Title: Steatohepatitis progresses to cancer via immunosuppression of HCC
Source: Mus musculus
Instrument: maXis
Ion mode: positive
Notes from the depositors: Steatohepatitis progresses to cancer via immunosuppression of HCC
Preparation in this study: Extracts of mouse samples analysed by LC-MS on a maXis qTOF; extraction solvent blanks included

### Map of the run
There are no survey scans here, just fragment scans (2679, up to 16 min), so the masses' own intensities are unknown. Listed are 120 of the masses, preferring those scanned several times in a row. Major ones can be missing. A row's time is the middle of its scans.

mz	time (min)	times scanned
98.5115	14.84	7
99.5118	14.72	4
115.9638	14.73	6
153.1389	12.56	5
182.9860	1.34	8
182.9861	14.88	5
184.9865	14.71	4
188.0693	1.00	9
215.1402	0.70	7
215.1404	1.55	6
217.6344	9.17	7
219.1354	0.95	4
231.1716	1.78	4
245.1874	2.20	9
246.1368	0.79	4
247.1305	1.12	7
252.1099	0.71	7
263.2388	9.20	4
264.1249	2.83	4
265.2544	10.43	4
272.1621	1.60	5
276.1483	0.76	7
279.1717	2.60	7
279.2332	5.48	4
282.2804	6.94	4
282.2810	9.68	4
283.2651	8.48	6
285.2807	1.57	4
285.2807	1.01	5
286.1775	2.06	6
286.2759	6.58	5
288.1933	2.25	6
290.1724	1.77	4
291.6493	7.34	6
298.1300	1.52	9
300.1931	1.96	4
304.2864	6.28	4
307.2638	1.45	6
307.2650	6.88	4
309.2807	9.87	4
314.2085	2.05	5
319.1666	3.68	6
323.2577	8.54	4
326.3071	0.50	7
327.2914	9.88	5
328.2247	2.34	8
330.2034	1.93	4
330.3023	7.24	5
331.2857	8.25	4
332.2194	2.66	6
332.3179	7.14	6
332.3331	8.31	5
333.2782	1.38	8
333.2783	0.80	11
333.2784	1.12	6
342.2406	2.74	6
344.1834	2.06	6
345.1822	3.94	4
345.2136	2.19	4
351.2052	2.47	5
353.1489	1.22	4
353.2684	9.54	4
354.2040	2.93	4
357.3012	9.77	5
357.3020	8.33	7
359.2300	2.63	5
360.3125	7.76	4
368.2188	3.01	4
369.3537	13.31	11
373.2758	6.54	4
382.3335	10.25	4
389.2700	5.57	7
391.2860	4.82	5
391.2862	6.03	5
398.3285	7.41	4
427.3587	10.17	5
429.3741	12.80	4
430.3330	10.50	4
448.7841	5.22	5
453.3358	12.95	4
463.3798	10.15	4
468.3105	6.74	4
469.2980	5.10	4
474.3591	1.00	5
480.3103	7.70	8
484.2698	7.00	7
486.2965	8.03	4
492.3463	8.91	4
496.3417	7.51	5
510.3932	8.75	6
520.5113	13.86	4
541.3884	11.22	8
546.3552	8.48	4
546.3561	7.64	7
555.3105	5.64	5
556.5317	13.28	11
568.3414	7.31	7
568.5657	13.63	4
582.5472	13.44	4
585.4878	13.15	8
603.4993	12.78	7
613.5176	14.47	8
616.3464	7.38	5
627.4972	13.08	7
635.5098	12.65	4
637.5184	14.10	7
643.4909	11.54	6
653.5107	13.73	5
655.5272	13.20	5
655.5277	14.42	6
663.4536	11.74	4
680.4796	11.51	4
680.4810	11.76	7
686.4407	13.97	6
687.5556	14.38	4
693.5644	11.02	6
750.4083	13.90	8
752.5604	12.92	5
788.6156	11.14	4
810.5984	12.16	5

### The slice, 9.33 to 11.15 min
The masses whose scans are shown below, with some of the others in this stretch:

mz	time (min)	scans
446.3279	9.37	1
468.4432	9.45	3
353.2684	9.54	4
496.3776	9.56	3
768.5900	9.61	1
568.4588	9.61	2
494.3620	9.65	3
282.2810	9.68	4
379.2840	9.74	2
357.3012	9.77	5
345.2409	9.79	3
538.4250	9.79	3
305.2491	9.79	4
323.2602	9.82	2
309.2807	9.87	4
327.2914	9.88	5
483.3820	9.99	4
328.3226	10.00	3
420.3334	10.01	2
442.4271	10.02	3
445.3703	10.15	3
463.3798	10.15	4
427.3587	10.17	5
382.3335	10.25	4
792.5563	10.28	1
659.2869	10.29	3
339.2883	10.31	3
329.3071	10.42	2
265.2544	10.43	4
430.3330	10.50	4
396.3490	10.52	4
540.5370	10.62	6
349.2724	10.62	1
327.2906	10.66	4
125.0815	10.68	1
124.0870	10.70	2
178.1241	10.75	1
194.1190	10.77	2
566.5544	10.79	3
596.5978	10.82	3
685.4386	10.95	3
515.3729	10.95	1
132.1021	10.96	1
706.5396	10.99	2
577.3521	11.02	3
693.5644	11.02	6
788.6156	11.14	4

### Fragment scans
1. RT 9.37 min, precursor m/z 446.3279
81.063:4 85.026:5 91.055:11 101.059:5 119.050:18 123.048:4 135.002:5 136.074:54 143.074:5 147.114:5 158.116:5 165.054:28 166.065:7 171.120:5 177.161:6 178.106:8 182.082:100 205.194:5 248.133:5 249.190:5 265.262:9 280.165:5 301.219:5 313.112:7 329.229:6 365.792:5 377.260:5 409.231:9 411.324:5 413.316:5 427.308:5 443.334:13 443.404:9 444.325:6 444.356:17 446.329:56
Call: Ion formula C27H44NO4+; adduct and structure open.
Peaks: 91.055 C7H7+; 101.059 C5H9O2+; 119.050 C8H7O+; 165.054 C9H9O3+; 166.065 C12H8N+; 182.082 C9H12NO3+; 301.219 C20H29O2+ (loss of C7H15NO2); 329.229 C25H29+; 446.329 C27H44NO4+ (precursor)

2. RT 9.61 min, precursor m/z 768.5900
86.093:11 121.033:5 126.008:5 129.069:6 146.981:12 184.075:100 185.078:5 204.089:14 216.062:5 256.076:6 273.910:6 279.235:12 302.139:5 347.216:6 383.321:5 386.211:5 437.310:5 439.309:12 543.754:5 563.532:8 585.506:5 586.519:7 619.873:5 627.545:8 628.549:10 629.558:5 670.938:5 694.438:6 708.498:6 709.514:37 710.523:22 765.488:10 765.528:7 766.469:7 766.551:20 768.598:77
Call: Ion C44H83NO7P+, likely [M+H]+ of C44H82NO7P; structure open.
Peaks: 129.069 C10H9+; 184.075 C5H15NO4P+; 302.139 C17H20NO4+; 586.519 C38H68NO3+ (loss of C6H15O4P); 709.514 C41H74O7P+ (loss of C3H9N); 710.523 C41H75O7P+•; 768.598 C44H83NO7P+ (precursor)

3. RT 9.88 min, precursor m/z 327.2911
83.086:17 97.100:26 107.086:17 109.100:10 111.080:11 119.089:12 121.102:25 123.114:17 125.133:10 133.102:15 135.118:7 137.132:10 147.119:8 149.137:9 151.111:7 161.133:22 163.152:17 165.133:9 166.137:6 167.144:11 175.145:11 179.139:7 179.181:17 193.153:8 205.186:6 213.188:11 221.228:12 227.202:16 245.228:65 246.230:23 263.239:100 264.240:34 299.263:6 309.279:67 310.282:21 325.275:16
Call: Level 3: related to MG 18:2, with -CO (-27.9949 Da). So [M+H]+ of C20H38O3. The scaffold is a hypothesis.
Peaks: 83.086 C6H11+; 97.100 C7H13+; 107.086 C8H11+; 109.100 C8H13+; 111.080 C7H11O+; 121.102 C9H13+; 133.102 C10H13+; 135.118 C10H15+; 137.132 C10H17+ (loss of C10H22O3); 161.133 C12H17+; 167.144 C11H19O+ (loss of C9H20O2); 179.181 C13H23+ (loss of C7H16O3); 221.228 C16H29+ (loss of C4H10O3); 245.228 C18H29+; 263.239 C18H31O+; 309.279 C20H37O2+ (loss of H2O)

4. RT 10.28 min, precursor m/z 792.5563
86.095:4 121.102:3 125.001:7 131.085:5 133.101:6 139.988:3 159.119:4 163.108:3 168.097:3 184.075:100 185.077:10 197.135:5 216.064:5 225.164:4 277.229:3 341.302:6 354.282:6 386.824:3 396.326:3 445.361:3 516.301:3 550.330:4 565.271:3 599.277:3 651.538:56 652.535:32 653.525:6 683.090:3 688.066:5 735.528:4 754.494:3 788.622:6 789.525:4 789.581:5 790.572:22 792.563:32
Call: Best ion formula, uncertain: C45H79NO8P+.
Peaks: 125.001 C2H6O4P+; 131.085 C10H11+; 133.101 C10H13+; 184.075 C5H15NO4P+; 216.064 C5H15NO6P+; 354.282 C24H36NO+; 651.538 C43H71O4+ (loss of C2H8NO4P); 652.535 C42H70NO4+ (loss of C3H9O4P); 653.525 C39H74O5P+ (loss of C6H5NO3); 792.563 C45H79NO8P+ (precursor)

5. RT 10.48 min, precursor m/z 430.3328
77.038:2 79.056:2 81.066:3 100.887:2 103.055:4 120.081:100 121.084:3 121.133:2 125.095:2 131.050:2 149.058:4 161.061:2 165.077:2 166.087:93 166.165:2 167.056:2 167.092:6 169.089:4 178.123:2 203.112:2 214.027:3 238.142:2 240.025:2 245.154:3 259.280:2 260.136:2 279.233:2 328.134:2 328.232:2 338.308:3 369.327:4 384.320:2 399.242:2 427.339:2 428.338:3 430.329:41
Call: Ion C27H44NO3+, likely [M+H]+ of C27H43NO3; structure open. Likely class: Carboxylic acids and derivatives.
Peaks: 120.081 C8H10N+; 166.087 C9H12NO2+; 430.329 C27H44NO3+ (precursor)

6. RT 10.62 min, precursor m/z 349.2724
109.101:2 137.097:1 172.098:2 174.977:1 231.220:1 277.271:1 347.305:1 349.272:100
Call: Best ion formula, uncertain: C22H37O3+. This scan alone may not settle the call.

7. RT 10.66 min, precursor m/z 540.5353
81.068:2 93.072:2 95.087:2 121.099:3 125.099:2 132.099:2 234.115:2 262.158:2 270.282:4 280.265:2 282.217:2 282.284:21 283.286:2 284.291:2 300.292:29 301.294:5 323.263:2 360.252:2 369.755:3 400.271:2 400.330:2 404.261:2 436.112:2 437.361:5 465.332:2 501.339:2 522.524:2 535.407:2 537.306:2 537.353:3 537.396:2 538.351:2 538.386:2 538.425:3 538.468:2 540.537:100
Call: Best ion formula, uncertain: C34H70NO3+.

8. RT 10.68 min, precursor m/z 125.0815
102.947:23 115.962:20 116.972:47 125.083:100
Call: Best ion formula, uncertain: C5H9N4+. This scan alone may not settle the call.

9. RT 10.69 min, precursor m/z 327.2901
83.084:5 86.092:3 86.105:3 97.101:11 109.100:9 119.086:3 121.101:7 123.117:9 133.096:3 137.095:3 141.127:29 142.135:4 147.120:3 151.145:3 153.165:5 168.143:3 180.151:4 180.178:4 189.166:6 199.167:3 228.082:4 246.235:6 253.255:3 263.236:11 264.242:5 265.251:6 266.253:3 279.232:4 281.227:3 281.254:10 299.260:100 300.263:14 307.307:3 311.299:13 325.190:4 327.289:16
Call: Best ion formula, uncertain: C20H39O3+.
Peaks: 97.101 C7H13+; 109.100 C8H13+; 121.101 C9H13+; 123.117 C9H15+; 141.127 C9H17O+ (loss of C11H22O2); 153.165 C11H21+ (loss of C9H18O3); 263.236 C18H31O+; 279.232 C18H31O2+; 299.260 C18H35O3+ (loss of C2H4); 327.289 C20H39O3+ (precursor)

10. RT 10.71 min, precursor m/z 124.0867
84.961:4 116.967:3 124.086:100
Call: Best ion formula, uncertain: C6H10N3+. This scan alone may not settle the call.

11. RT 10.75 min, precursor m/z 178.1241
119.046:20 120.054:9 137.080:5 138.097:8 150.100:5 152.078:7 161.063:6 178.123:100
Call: Ion formula C11H16NO+; adduct and structure open. This scan alone may not settle the call.

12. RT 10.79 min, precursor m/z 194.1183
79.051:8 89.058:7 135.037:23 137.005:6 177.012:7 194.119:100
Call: Best ion formula, uncertain: C11H16NO2+.

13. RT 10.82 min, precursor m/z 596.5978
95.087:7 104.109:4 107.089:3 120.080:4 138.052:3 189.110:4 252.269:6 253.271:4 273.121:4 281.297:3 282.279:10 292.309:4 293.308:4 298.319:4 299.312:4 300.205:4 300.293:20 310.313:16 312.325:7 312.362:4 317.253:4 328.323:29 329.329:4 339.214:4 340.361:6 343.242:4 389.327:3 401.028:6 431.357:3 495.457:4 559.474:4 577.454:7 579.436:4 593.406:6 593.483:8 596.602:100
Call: Best ion formula, uncertain: C38H78NO3+.

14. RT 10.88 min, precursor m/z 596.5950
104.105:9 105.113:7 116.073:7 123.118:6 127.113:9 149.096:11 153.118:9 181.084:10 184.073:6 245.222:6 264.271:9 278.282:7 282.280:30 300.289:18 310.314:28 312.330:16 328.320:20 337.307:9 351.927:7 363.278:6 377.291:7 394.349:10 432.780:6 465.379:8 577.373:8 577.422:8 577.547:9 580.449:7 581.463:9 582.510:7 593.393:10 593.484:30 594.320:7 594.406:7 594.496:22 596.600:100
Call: Low-mass fragments fit 127.113 C8H15O+, 123.118 C9H15+, 105.113 C3H13N4+.

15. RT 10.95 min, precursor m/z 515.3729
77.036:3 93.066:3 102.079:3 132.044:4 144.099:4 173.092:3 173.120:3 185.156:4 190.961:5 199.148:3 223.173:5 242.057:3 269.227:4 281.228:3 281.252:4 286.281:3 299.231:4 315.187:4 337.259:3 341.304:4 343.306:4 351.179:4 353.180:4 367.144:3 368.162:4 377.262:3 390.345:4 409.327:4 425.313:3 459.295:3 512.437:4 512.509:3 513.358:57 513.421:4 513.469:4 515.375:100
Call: Best ion formula, uncertain: C30H52NaO5+. This scan alone may not settle the call.

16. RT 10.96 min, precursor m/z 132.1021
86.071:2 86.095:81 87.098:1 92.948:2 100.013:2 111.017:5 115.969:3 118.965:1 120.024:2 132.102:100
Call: Ion formula C6H14NO2+; adduct and structure open. This scan alone may not settle the call.

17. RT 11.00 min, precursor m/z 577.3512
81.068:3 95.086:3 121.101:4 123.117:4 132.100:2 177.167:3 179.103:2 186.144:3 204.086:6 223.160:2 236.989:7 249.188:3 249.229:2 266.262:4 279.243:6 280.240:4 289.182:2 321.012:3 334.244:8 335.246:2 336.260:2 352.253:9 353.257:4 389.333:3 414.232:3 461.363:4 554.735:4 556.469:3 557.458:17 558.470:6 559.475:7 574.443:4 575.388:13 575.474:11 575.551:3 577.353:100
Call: Ion formula C34H50NaO6+; adduct and structure open. This ion alone may not settle the call.

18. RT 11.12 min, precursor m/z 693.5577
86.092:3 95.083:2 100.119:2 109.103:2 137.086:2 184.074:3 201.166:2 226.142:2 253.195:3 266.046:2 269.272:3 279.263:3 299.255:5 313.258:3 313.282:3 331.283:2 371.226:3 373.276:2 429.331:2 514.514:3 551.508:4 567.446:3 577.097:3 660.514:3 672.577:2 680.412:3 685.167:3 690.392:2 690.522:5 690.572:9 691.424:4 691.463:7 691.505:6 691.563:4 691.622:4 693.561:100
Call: Low-mass fragments fit 109.103 C8H13+.

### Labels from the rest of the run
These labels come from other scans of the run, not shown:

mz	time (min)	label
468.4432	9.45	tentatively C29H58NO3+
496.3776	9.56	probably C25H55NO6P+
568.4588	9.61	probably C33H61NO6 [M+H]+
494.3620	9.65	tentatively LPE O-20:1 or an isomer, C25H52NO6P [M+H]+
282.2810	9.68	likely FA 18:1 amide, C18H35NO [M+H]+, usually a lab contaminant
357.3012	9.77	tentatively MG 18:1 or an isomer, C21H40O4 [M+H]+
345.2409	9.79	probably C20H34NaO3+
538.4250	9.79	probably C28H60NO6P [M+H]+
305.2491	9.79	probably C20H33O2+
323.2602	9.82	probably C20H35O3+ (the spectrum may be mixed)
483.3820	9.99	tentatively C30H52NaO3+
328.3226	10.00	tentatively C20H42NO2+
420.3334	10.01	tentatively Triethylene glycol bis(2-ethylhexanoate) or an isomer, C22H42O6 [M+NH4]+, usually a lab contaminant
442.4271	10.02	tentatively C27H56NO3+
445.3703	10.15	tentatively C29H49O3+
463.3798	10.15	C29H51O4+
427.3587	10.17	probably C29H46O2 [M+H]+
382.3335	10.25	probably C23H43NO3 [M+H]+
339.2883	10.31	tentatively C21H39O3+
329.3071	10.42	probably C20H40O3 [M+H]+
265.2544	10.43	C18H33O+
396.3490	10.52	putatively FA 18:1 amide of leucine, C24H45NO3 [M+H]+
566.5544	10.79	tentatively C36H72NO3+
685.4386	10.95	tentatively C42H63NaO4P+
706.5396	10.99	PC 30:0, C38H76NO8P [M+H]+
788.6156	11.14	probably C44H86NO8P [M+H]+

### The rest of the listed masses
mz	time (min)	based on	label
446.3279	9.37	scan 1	C27H44NO4+
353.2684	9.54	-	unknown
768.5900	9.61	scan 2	probably C44H82NO7P [M+H]+
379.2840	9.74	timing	probably [M+Na]+ of the molecule that gives 357.3012 (tentatively MG 18:1 or an isomer)
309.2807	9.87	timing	probably [M+H-H2O]+ of the molecule that gives 327.2914 (C20H38O3)
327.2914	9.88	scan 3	probably C20H38O3 [M+H]+
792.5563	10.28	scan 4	tentatively C45H79NO8P+
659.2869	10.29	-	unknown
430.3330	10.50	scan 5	probably C27H43NO3 [M+H]+
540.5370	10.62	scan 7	tentatively C34H70NO3+
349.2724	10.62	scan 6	tentatively C22H37O3+
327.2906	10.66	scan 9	tentatively C20H39O3+
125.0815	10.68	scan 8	tentatively C5H9N4+
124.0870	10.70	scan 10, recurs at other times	tentatively C6H10N3+ (perhaps background, or a peak's tail)
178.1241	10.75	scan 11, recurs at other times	probably C11H16NO+ (perhaps background, or a peak's tail)
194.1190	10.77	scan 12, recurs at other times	tentatively C11H16NO2+ (perhaps background, or a peak's tail)
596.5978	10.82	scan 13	tentatively C38H78NO3+
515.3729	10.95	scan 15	tentatively C30H52NaO5+
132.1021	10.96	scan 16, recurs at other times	probably C6H14NO2+ (perhaps background, or a peak's tail)
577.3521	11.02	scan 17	probably C34H50NaO6+
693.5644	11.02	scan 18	unknown

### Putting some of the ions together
- At 9.77 min, 2 masses probably come from one molecule, tentatively MG 18:1 or an isomer (C21H40O4): 357.3012 [M+H]+ and 379.2840 [M+Na]+.
- At 9.88 min, 2 masses probably come from one molecule, C20H38O3: 327.2914 [M+H]+ and 309.2807 [M+H-H2O]+.